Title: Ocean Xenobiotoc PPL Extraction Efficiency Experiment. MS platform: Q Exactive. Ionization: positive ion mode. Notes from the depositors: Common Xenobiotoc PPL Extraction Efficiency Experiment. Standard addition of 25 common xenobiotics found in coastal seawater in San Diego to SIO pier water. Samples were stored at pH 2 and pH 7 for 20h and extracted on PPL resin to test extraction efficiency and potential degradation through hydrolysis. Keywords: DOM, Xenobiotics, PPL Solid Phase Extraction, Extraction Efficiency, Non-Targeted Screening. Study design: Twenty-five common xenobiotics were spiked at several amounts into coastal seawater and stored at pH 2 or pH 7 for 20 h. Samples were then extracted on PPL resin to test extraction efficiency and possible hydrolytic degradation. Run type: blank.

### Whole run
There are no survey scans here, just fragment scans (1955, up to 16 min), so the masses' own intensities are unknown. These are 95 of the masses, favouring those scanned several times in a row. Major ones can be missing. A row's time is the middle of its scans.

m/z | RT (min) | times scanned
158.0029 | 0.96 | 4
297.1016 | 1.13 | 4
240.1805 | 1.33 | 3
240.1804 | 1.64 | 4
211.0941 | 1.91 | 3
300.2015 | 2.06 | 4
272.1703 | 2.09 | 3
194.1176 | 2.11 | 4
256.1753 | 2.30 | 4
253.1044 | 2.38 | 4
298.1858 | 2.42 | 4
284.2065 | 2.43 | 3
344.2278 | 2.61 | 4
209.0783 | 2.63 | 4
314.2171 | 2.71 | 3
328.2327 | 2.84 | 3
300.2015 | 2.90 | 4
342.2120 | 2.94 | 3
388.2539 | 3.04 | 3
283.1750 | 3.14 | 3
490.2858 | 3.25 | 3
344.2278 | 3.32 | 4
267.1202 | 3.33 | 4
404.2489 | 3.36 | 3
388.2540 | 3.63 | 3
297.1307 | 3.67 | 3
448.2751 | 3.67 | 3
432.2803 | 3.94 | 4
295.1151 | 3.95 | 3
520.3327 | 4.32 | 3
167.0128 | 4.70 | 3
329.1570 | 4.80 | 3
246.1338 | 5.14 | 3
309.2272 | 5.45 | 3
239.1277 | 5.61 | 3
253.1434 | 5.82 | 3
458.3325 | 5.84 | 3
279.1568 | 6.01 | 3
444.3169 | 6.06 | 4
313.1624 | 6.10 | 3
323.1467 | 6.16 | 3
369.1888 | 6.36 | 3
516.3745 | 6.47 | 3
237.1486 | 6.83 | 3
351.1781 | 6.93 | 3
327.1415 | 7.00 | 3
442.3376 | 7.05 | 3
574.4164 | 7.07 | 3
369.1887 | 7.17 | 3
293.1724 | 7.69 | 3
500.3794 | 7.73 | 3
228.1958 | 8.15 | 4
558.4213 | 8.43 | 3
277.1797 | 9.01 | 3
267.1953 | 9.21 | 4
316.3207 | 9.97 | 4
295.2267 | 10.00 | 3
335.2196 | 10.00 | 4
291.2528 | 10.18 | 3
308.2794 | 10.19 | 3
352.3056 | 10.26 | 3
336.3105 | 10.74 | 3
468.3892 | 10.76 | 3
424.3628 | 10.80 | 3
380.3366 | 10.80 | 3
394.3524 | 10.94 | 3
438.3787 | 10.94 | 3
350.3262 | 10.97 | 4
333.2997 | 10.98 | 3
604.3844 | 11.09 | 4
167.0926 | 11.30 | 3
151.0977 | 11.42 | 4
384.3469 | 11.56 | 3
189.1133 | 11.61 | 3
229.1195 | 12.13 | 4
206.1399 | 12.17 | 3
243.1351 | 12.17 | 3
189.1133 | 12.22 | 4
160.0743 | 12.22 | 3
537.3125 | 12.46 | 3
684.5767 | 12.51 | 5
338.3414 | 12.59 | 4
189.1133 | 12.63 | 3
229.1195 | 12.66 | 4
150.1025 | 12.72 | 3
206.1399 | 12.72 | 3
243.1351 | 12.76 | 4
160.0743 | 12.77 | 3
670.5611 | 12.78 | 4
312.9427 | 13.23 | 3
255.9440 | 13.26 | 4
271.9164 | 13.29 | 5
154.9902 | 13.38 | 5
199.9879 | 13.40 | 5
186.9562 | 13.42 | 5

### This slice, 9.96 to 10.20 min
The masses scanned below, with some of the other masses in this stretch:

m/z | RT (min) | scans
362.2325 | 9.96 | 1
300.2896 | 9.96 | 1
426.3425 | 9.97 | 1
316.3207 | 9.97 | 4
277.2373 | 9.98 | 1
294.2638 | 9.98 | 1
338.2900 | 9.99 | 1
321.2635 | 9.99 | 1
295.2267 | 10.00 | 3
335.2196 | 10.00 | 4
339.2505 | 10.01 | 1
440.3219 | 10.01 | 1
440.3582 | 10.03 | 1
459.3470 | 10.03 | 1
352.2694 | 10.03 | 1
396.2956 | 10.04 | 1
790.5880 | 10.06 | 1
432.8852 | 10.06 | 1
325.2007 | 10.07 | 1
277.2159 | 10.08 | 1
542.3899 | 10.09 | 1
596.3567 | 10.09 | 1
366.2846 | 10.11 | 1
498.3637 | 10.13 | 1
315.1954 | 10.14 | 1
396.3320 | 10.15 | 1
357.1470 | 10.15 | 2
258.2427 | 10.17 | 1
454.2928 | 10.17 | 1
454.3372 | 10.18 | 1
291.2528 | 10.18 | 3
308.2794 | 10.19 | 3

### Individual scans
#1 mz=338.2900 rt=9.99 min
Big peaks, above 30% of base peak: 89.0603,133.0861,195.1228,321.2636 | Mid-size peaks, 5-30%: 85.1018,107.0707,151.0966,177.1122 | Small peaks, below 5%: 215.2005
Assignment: Ion C17H40NO5+, likely [M+NH4]+ of C17H36O5; structure open. (p = 1.00).
Ranked candidates for C17H36O5 [M+NH4]+:
  2-[2-[2-(2-nonoxyethoxy)ethoxy]ethoxy]ethanol, CCCCCCCCCOCCOCCOCCOCCO, p=0.34
  2-[2-[2-[2-(7-methyloctoxy)ethoxy]ethoxy]ethoxy]ethanol, CC(C)CCCCCCOCCOCCOCCOCCO, p=0.06
  something else, p=0.60
Annotated peaks:
  321.2636 C17H37O5+
  195.1228 C8H19O5+
  151.0966 C6H15O4+
  107.0707 C4H11O3+
  85.1018 C6H13+

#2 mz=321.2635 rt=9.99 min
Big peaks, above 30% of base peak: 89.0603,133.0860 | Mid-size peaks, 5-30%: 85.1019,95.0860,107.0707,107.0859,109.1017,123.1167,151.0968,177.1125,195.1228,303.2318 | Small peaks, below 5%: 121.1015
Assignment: Comes out with scan 1, and together they fit one molecule, C17H36O5, as [M+NH4]+ there and [M+H]+ here. [M+H]+ of C17H36O5; a weak lead is 2-[2-[2-(2-nonoxyethoxy)ethoxy]ethoxy]ethanol, CCCCCCCCCOCCOCCOCCOCCO or something close to it. (p = 0.50).
Ranked candidates for C17H36O5 [M+H]+:
  2-[2-[2-(2-nonoxyethoxy)ethoxy]ethoxy]ethanol, CCCCCCCCCOCCOCCOCCOCCO, p=0.20
  something else, p=0.80
Annotated peaks:
  195.1228 C8H19O5+
  151.0968 C6H15O4+
  123.1167 C9H15+
  121.1015 C9H13+
  109.1017 C8H13+
  107.0859 C8H11+
  107.0707 C4H11O3+
  95.0860 C7H11+
  85.1019 C6H13+

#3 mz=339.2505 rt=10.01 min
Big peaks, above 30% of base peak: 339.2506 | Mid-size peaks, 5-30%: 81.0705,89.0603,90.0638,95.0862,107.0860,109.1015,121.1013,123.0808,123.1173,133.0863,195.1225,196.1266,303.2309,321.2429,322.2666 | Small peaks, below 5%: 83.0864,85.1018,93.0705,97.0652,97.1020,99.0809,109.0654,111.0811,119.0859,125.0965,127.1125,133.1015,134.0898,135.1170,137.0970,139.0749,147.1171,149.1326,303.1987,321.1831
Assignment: Mass differences fit 2 H2O to 303.2309. Low-mass fragments fit 137.0970 C9H13O+, 135.1170 C10H15+, 133.1015 C10H13+, 133.0863 C6H13O3+, 127.1125 C8H15O+, 125.0965 C8H13O+, 123.1173 C9H15+, 121.1013 C9H13+, 119.0859 C9H11+, 111.0811 C7H11O+, 109.1015 C8H13+, 109.0654 C7H9O+, 107.0860 C8H11+, 99.0809 C6H11O+, 97.1020 C7H13+, 97.0652 C6H9O+, 95.0862 C7H11+, 93.0705 C7H9+, 89.0603 C4H9O2+, 85.1018 C6H13+, 83.0864 C6H11+, 81.0705 C6H9+. Often a marker: 133.0863 (polyethylene glycol unit), 89.0603 (polyethylene glycol unit); isomers are possible.

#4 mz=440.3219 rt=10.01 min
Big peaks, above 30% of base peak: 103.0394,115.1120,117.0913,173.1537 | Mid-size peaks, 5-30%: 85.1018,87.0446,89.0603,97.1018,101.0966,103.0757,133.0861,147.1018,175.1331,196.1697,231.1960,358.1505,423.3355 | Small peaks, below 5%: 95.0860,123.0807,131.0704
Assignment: [M+NH4]+ of C21H42O8; a weak lead is CCCCCCCCCOCCOCCOCCOCCOCCOCC(=O)O or something close to it. (p = 0.50). Likely class: Carboxylic acids and derivatives.
Ranked candidates for C21H42O8 [M+NH4]+:
  CCCCCCCCCOCCOCCOCCOCCOCCOCC(=O)O, p=0.43
  something else, p=0.57
Annotated peaks:
  231.1960 C13H27O3+
  196.1697 C12H22NO+
  175.1331 C9H19O3+
  173.1537 C10H21O2+
  147.1018 C7H15O3+
  133.0861 C6H13O3+
  131.0704 C6H11O3+
  117.0913 C6H13O2+
  115.1120 C7H15O+
  103.0757 C5H11O2+
  103.0394 C4H7O3+
  101.0966 C6H13O+
  97.1018 C7H13+
  95.0860 C7H11+
  89.0603 C4H9O2+
  87.0446 C4H7O2+
  85.1018 C6H13+

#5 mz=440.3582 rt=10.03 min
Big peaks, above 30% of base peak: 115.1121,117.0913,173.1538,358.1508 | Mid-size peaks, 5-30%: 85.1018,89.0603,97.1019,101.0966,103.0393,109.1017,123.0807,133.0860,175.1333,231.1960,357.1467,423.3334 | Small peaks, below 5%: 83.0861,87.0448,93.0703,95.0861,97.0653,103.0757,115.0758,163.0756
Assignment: Ion C22H50NO7+, likely [M+NH4]+ of C22H46O7; structure open. (p = 0.97). Likely class: Organooxygen compounds.
Ranked candidates for C22H46O7 [M+NH4]+:
  CCCCOCC(C)OCC(C)OCC(C)OCC(C)OCC(C)OCC(C)O, p=0.24
  CCCCOC(C)COC(C)COC(C)COC(C)COC(C)COC(C)CO, p=0.07
  something else, p=0.69
Annotated peaks:
  423.3334 C22H47O7+
  231.1960 C13H27O3+
  175.1333 C9H19O3+
  173.1538 C10H21O2+
  163.0756 C10H11O2+
  133.0860 C6H13O3+
  117.0913 C6H13O2+
  115.1121 C7H15O+
  115.0758 C6H11O2+
  109.1017 C8H13+
  103.0757 C5H11O2+
  103.0393 C4H7O3+
  101.0966 C6H13O+
  97.1019 C7H13+
  97.0653 C6H9O+
  95.0861 C7H11+
  93.0703 C7H9+
  89.0603 C4H9O2+
  87.0448 C4H7O2+
  85.1018 C6H13+
  83.0861 C6H11+

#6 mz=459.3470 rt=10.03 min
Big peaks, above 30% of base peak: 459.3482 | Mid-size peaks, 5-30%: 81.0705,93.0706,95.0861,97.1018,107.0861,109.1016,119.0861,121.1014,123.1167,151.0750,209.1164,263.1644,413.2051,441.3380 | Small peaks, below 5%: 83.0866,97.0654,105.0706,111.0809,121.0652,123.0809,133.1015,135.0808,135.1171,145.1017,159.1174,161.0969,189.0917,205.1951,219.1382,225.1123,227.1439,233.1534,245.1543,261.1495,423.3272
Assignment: The ion is C29H47O4+. (p = 0.99).
Annotated peaks:
  459.3482 precursor
  441.3380 C29H45O3+
  423.3272 C29H43O2+
  263.1644 C16H23O3+
  261.1495 C16H21O3+
  245.1543 C16H21O2+
  233.1534 C15H21O2+
  227.1439 C16H19O+
  225.1123 C12H17O4+
  219.1382 C14H19O2+
  205.1951 C15H25+
  189.0917 C12H13O2+
  161.0969 C11H13O+
  159.1174 C12H15+
  151.0750 C9H11O2+
  145.1017 C11H13+
  135.1171 C10H15+
  135.0808 C9H11O+
  133.1015 C10H13+
  123.1167 C9H15+
  121.1014 C9H13+
  121.0652 C8H9O+
  119.0861 C9H11+
  111.0809 C7H11O+
  109.1016 C8H13+
  107.0861 C8H11+
  105.0706 C8H9+
  97.1018 C7H13+
  97.0654 C6H9O+
  95.0861 C7H11+
  93.0706 C7H9+
  83.0866 C6H11+
  81.0705 C6H9+

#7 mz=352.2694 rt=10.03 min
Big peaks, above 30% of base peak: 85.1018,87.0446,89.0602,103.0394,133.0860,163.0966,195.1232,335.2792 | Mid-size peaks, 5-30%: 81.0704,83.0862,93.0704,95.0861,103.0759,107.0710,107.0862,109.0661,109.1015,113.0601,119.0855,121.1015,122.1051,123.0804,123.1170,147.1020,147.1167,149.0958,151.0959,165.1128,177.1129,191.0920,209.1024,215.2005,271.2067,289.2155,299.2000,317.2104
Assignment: Best ion formula, uncertain: C17H38NO6+. (p = 0.80).
Annotated peaks:
  215.2005 C13H27O2+
  209.1024 C8H17O6+
  195.1232 C8H19O5+
  191.0920 C8H15O5+
  177.1129 C8H17O4+
  165.1128 C7H17O4+
  163.0966 C7H15O4+
  149.0958 C10H13O+
  147.1167 C11H15+
  147.1020 C7H15O3+
  133.0860 C6H13O3+
  123.1170 C9H15+
  121.1015 C9H13+
  119.0855 C9H11+
  113.0601 C6H9O2+
  109.1015 C8H13+
  107.0862 C8H11+
  107.0710 C4H11O3+
  103.0759 C5H11O2+
  103.0394 C4H7O3+
  95.0861 C7H11+
  93.0704 C7H9+
  89.0602 C4H9O2+
  87.0446 C4H7O2+
  85.1018 C6H13+
  83.0862 C6H11+
  81.0704 C6H9+

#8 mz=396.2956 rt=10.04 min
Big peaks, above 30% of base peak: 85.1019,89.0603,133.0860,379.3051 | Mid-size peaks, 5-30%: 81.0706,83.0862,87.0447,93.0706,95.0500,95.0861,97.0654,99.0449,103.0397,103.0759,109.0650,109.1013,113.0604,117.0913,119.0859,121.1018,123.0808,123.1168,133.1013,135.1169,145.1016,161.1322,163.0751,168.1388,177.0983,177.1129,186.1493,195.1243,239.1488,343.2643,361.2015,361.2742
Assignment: Ion C19H42NO7+, likely [M+NH4]+ of C19H38O7; structure open. (p = 0.94).
Annotated peaks:
  239.1488 C10H23O6+
  195.1243 C8H19O5+
  186.1493 C10H20NO2+
  177.1129 C8H17O4+
  168.1388 C10H18NO+
  163.0751 C10H11O2+
  161.1322 C12H17+
  145.1016 C11H13+
  135.1169 C10H15+
  133.1013 C10H13+
  133.0860 C6H13O3+
  123.1168 C9H15+
  121.1018 C9H13+
  119.0859 C9H11+
  117.0913 C6H13O2+
  113.0604 C6H9O2+
  109.1013 C8H13+
  109.0650 C7H9O+
  103.0759 C5H11O2+
  103.0397 C4H7O3+
  99.0449 C5H7O2+
  97.0654 C6H9O+
  95.0861 C7H11+
  95.0500 C6H7O+
  93.0706 C7H9+
  89.0603 C4H9O2+
  87.0447 C4H7O2+
  85.1019 C6H13+
  83.0862 C6H11+
  81.0706 C6H9+

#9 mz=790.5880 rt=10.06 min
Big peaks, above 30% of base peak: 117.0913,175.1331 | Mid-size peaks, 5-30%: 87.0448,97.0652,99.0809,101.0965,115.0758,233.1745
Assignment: Likely CC(O)COC(C)COC(C)COC(C)COC(C)COC(C)COC(C)COC(C)COC(C)COC(C)COC(C)COC(C)COC(C)CO (C39H80O14, [M+NH4]+). (p = 0.76). Likely class: Organooxygen compounds.
Ranked candidates for C39H80O14 [M+NH4]+:
  CC(O)COC(C)COC(C)COC(C)COC(C)COC(C)COC(C)COC(C)COC(C)COC(C)COC(C)COC(C)COC(C)CO, p=0.76
  something else, p=0.24
Annotated peaks:
  233.1745 C12H25O4+
  175.1331 C9H19O3+
  117.0913 C6H13O2+
  115.0758 C6H11O2+
  101.0965 C6H13O+
  99.0809 C6H11O+
  97.0652 C6H9O+
  87.0448 C4H7O2+

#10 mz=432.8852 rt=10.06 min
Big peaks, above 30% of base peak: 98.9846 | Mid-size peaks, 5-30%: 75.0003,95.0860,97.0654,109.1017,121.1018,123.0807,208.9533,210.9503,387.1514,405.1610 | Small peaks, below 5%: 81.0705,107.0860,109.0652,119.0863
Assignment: Low-mass fragments fit 121.1018 C9H13+, 109.1017 C8H13+, 97.0654 C6H9O+, 95.0860 C7H11+.

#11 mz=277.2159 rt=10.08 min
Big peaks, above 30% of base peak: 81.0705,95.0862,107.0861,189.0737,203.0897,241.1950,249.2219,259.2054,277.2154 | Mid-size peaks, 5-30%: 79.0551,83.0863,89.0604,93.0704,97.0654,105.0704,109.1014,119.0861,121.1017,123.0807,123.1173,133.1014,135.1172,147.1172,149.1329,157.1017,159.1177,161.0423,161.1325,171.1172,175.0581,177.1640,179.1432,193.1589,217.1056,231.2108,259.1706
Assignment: The ion is C18H29O2+. (p = 1.00).
Annotated peaks:
  277.2154 precursor
  259.2054 C18H27O+
  249.2219 C17H29O+
  241.1950 C18H25+
  231.2108 C17H27+
  193.1589 C13H21O+
  179.1432 C12H19O+
  177.1640 C13H21+
  161.1325 C12H17+
  159.1177 C12H15+
  149.1329 C11H17+
  147.1172 C11H15+
  135.1172 C10H15+
  133.1014 C10H13+
  123.1173 C9H15+
  121.1017 C9H13+
  119.0861 C9H11+
  109.1014 C8H13+
  107.0861 C8H11+
  105.0704 C8H9+
  97.0654 C6H9O+
  95.0862 C7H11+
  93.0704 C7H9+
  83.0863 C6H11+
  81.0705 C6H9+
  79.0551 C6H7+

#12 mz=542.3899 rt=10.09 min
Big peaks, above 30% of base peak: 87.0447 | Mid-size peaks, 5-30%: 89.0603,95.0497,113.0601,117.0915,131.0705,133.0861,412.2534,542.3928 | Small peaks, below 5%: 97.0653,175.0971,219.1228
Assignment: Ion C26H56NO10+, likely [M+NH4]+ of C26H52O10; structure open. (p = 0.94).
Ranked candidates for C26H52O10 [M+NH4]+:
  CCCCCCCCOCCOCCOCCOCCOCCOCCOCCOCCOC(C)=O, p=0.20
  CCCCCCCCOCCOCCOCCOCCOCCOCCOCCOCCC(=O)OC, p=0.05
  something else, p=0.75
Annotated peaks:
  542.3928 precursor
  219.1228 C10H19O5+
  175.0971 C8H15O4+
  133.0861 C6H13O3+
  131.0705 C6H11O3+
  117.0915 C6H13O2+
  113.0601 C6H9O2+
  97.0653 C6H9O+
  95.0497 C6H7O+
  89.0603 C4H9O2+
  87.0447 C4H7O2+

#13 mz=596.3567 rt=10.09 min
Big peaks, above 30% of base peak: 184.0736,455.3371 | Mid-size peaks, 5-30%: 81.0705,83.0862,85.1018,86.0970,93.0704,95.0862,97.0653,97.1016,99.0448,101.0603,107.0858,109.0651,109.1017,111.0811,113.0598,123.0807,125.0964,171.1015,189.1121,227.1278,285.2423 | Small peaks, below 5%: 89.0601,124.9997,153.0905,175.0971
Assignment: Low-mass fragments fit 125.0964 C8H13O+, 113.0598 C6H9O2+, 111.0811 C7H11O+, 109.1017 C8H13+, 109.0651 C7H9O+, 107.0858 C8H11+, 101.0603 C5H9O2+, 99.0448 C5H7O2+, 97.1016 C7H13+, 97.0653 C6H9O+, 95.0862 C7H11+, 93.0704 C7H9+, 86.0970 C5H12N+, 85.1018 C6H13+, 83.0862 C6H11+, 81.0705 C6H9+. Tentative formulas, best first: C35H50NO7+ 0.22.

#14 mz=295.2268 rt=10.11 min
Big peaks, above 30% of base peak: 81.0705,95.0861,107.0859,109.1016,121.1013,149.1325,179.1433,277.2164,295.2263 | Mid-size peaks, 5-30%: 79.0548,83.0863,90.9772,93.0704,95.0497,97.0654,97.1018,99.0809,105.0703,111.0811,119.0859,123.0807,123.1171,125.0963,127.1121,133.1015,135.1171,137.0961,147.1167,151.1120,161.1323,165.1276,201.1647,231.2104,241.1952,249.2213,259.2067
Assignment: The ion is C18H31O3+. (p = 1.00).
Annotated peaks:
  295.2263 precursor
  277.2164 C18H29O2+
  259.2067 C18H27O+
  249.2213 C17H29O+
  241.1952 C18H25+
  201.1647 C15H21+
  179.1433 C12H19O+
  165.1276 C11H17O+
  161.1323 C12H17+
  151.1120 C10H15O+
  149.1325 C11H17+
  147.1167 C11H15+
  137.0961 C9H13O+
  135.1171 C10H15+
  133.1015 C10H13+
  127.1121 C8H15O+
  125.0963 C8H13O+
  123.1171 C9H15+
  121.1013 C9H13+
  119.0859 C9H11+
  111.0811 C7H11O+
  109.1016 C8H13+
  107.0859 C8H11+
  105.0703 C8H9+
  99.0809 C6H11O+
  97.1018 C7H13+
  97.0654 C6H9O+
  95.0861 C7H11+
  95.0497 C6H7O+
  93.0704 C7H9+
  83.0863 C6H11+
  81.0705 C6H9+
  79.0548 C6H7+

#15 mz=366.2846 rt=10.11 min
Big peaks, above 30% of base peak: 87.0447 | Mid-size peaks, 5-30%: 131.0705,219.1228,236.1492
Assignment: Ion C18H40NO6+, likely [M+NH4]+ of C18H36O6; structure open. (p = 0.95).
Annotated peaks:
  236.1492 C10H22NO5+
  131.0705 C6H11O3+
  87.0447 C4H7O2+

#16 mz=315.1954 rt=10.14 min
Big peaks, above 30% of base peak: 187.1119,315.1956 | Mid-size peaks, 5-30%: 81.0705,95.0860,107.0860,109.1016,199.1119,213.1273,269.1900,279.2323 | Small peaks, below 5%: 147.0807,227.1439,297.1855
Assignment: [M+H]+ of C20H26O3. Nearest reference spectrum 1,4a-dimethyl-9-oxo-7-propan-2-yl-3,4,10,10a-tetrahydro-2H-phenanthrene-1-carboxylic acid, CC(C)c1ccc2c(c1)C(=O)CC1C(C)(C(=O)O)CCCC21C; the fit is partial, so an isomer is as likely.
Annotated peaks:
  315.1956 precursor
  269.1900 C19H25O+
  227.1439 C16H19O+
  213.1273 C15H17O+
  199.1119 C14H15O+
  187.1119 C13H15O+
  147.0807 C10H11O+

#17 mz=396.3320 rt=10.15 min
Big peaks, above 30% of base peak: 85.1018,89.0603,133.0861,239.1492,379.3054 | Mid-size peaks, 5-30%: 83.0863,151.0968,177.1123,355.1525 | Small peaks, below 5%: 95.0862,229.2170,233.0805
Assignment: Ion C20H46NO6+, likely [M+NH4]+ of C20H42O6; structure open. (p = 0.95).
Ranked candidates for C20H42O6 [M+NH4]+:
  2-[2-[2-[2-(2-decoxyethoxy)ethoxy]ethoxy]ethoxy]ethanol, CCCCCCCCCCOCCOCCOCCOCCOCCO, p=0.52
  CCCCC(C)CCCCOCCOCCOCCOCCOCCO, p=0.06
  CCCCCCC(C)CCOCCOCCOCCOCCOCCO, p=0.05
  CC(C)CCCCCCCOCCOCCOCCOCCOCCO, p=0.04
  CCCCCC(C)CCCOCCOCCOCCOCCOCCO, p=0.04
  something else, p=0.29
Annotated peaks:
  379.3054 C20H43O6+
  239.1492 C10H23O6+
  177.1123 C8H17O4+
  151.0968 C6H15O4+
  133.0861 C6H13O3+
  95.0862 C7H11+
  89.0603 C4H9O2+
  85.1018 C6H13+
  83.0863 C6H11+

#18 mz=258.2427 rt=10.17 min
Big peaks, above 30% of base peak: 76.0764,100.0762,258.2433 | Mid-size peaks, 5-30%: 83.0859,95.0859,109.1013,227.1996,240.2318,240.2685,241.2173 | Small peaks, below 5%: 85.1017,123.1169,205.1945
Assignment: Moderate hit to Lauric isopropanolamide, CCCCCCCCCCCC(=O)NCC(C)O; C15H31NO2 as [M+H]+. The formula is firmer than the structure. Branching and double-bond position are not determined by this spectrum.
Annotated peaks:
  258.2433 precursor
  241.2173 C15H29O2+
  123.1169 C9H15+
  109.1013 C8H13+
  95.0859 C7H11+
  85.1017 C6H13+
  83.0859 C6H11+
  76.0764 C3H10NO+

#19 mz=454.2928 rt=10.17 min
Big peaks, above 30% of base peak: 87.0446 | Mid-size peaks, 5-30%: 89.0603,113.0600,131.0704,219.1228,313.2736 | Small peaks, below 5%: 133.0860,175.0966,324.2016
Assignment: The ion is C21H45NO7P+. (p = 0.97).
Annotated peaks:
  313.2736 C19H37O3+
  175.0966 C8H15O4+
  133.0860 C6H13O3+
  131.0704 C6H11O3+
  113.0600 C6H9O2+
  89.0603 C4H9O2+
  87.0446 C4H7O2+

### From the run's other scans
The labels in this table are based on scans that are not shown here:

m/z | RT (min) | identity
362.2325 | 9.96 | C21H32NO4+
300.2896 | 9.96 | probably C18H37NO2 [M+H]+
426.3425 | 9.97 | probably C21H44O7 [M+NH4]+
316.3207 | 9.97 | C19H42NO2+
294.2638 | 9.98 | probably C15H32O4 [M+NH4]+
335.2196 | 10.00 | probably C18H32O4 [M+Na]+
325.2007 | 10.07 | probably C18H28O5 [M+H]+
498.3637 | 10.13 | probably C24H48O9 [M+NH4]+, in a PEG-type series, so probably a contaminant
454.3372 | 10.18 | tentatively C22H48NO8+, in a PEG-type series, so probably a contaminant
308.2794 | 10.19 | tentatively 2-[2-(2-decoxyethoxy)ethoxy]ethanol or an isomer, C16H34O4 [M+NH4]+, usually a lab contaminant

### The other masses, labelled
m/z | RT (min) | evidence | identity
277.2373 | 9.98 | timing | probably [M+H]+ of the molecule that gives 294.2638 (C15H32O4)
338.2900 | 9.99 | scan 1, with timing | probably [M+NH4]+ of the molecule that gives 321.2635 (C17H36O5), usually a lab contaminant
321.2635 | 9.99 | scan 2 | tentatively 2-[2-[2-(2-nonoxyethoxy)ethoxy]ethoxy]ethanol or an isomer, C17H36O5 [M+H]+, usually a lab contaminant
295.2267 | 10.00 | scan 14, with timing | probably [M+H-H2O]+ of the molecule that gives 335.2196 (C18H32O4)
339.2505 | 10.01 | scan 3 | unlabelled
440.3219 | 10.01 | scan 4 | tentatively CCCCCCCCCOCCOCCOCCOCCOCCOCC(=O)O or an isomer, C21H42O8 [M+NH4]+, usually a lab contaminant
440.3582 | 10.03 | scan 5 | probably C22H46O7 [M+NH4]+, in a PEG-type series, so probably a contaminant
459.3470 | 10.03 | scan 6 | C29H47O4+
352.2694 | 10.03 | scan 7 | tentatively C17H38NO6+
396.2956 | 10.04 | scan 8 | probably C19H38O7 [M+NH4]+
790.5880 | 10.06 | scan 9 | likely CC(O)COC(C)COC(C)COC(C)COC(C)COC(C)COC(C)COC(C)COC(C)COC(C)COC(C)COC(C)COC(C)CO, C39H80O14 [M+NH4]+, usually a lab contaminant
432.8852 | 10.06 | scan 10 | unlabelled
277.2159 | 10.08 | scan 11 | C18H29O2+
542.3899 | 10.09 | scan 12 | probably C26H52O10 [M+NH4]+, in a PEG-type series, so probably a contaminant
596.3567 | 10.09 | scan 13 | unlabelled
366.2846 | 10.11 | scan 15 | probably C18H36O6 [M+NH4]+, in a PEG-type series, so probably a contaminant
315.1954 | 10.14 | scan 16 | tentatively 1,4a-dimethyl-9-oxo-7-propan-2-yl-3,4,10,10a-tetrahydro-2H-phenanthrene-1-carboxylic acid or an isomer, C20H26O3 [M+H]+
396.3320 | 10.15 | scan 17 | probably C20H42O6 [M+NH4]+, in a PEG-type series, so probably a contaminant
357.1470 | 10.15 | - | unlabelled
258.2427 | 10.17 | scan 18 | tentatively Lauric isopropanolamide or an isomer, C15H31NO2 [M+H]+
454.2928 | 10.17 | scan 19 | C21H45NO7P+
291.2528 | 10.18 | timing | probably [M+H]+ of the molecule that gives 308.2794 (tentatively 2-[2-(2-decoxyethoxy)ethoxy]ethanol or an isomer), usually a lab contaminant

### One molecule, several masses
- At 9.98 min, 2 masses probably come from one molecule, C15H32O4: 294.2638 [M+NH4]+ and 277.2373 [M+H]+.
- At 9.99 min, 2 masses probably come from one molecule, tentatively 2-[2-[2-(2-nonoxyethoxy)ethoxy]ethoxy]ethanol or an isomer (C17H36O5), usually a lab contaminant: 321.2635 [M+H]+ and 338.2900 [M+NH4]+.
- At 10.00 min, 2 masses probably come from one molecule, C18H32O4: 335.2196 [M+Na]+ and 295.2267 [M+H-H2O]+.
- At 10.19 min, 2 masses probably come from one molecule, tentatively 2-[2-(2-decoxyethoxy)ethoxy]ethanol or an isomer (C16H34O4), usually a lab contaminant: 308.2794 [M+NH4]+ and 291.2528 [M+H]+.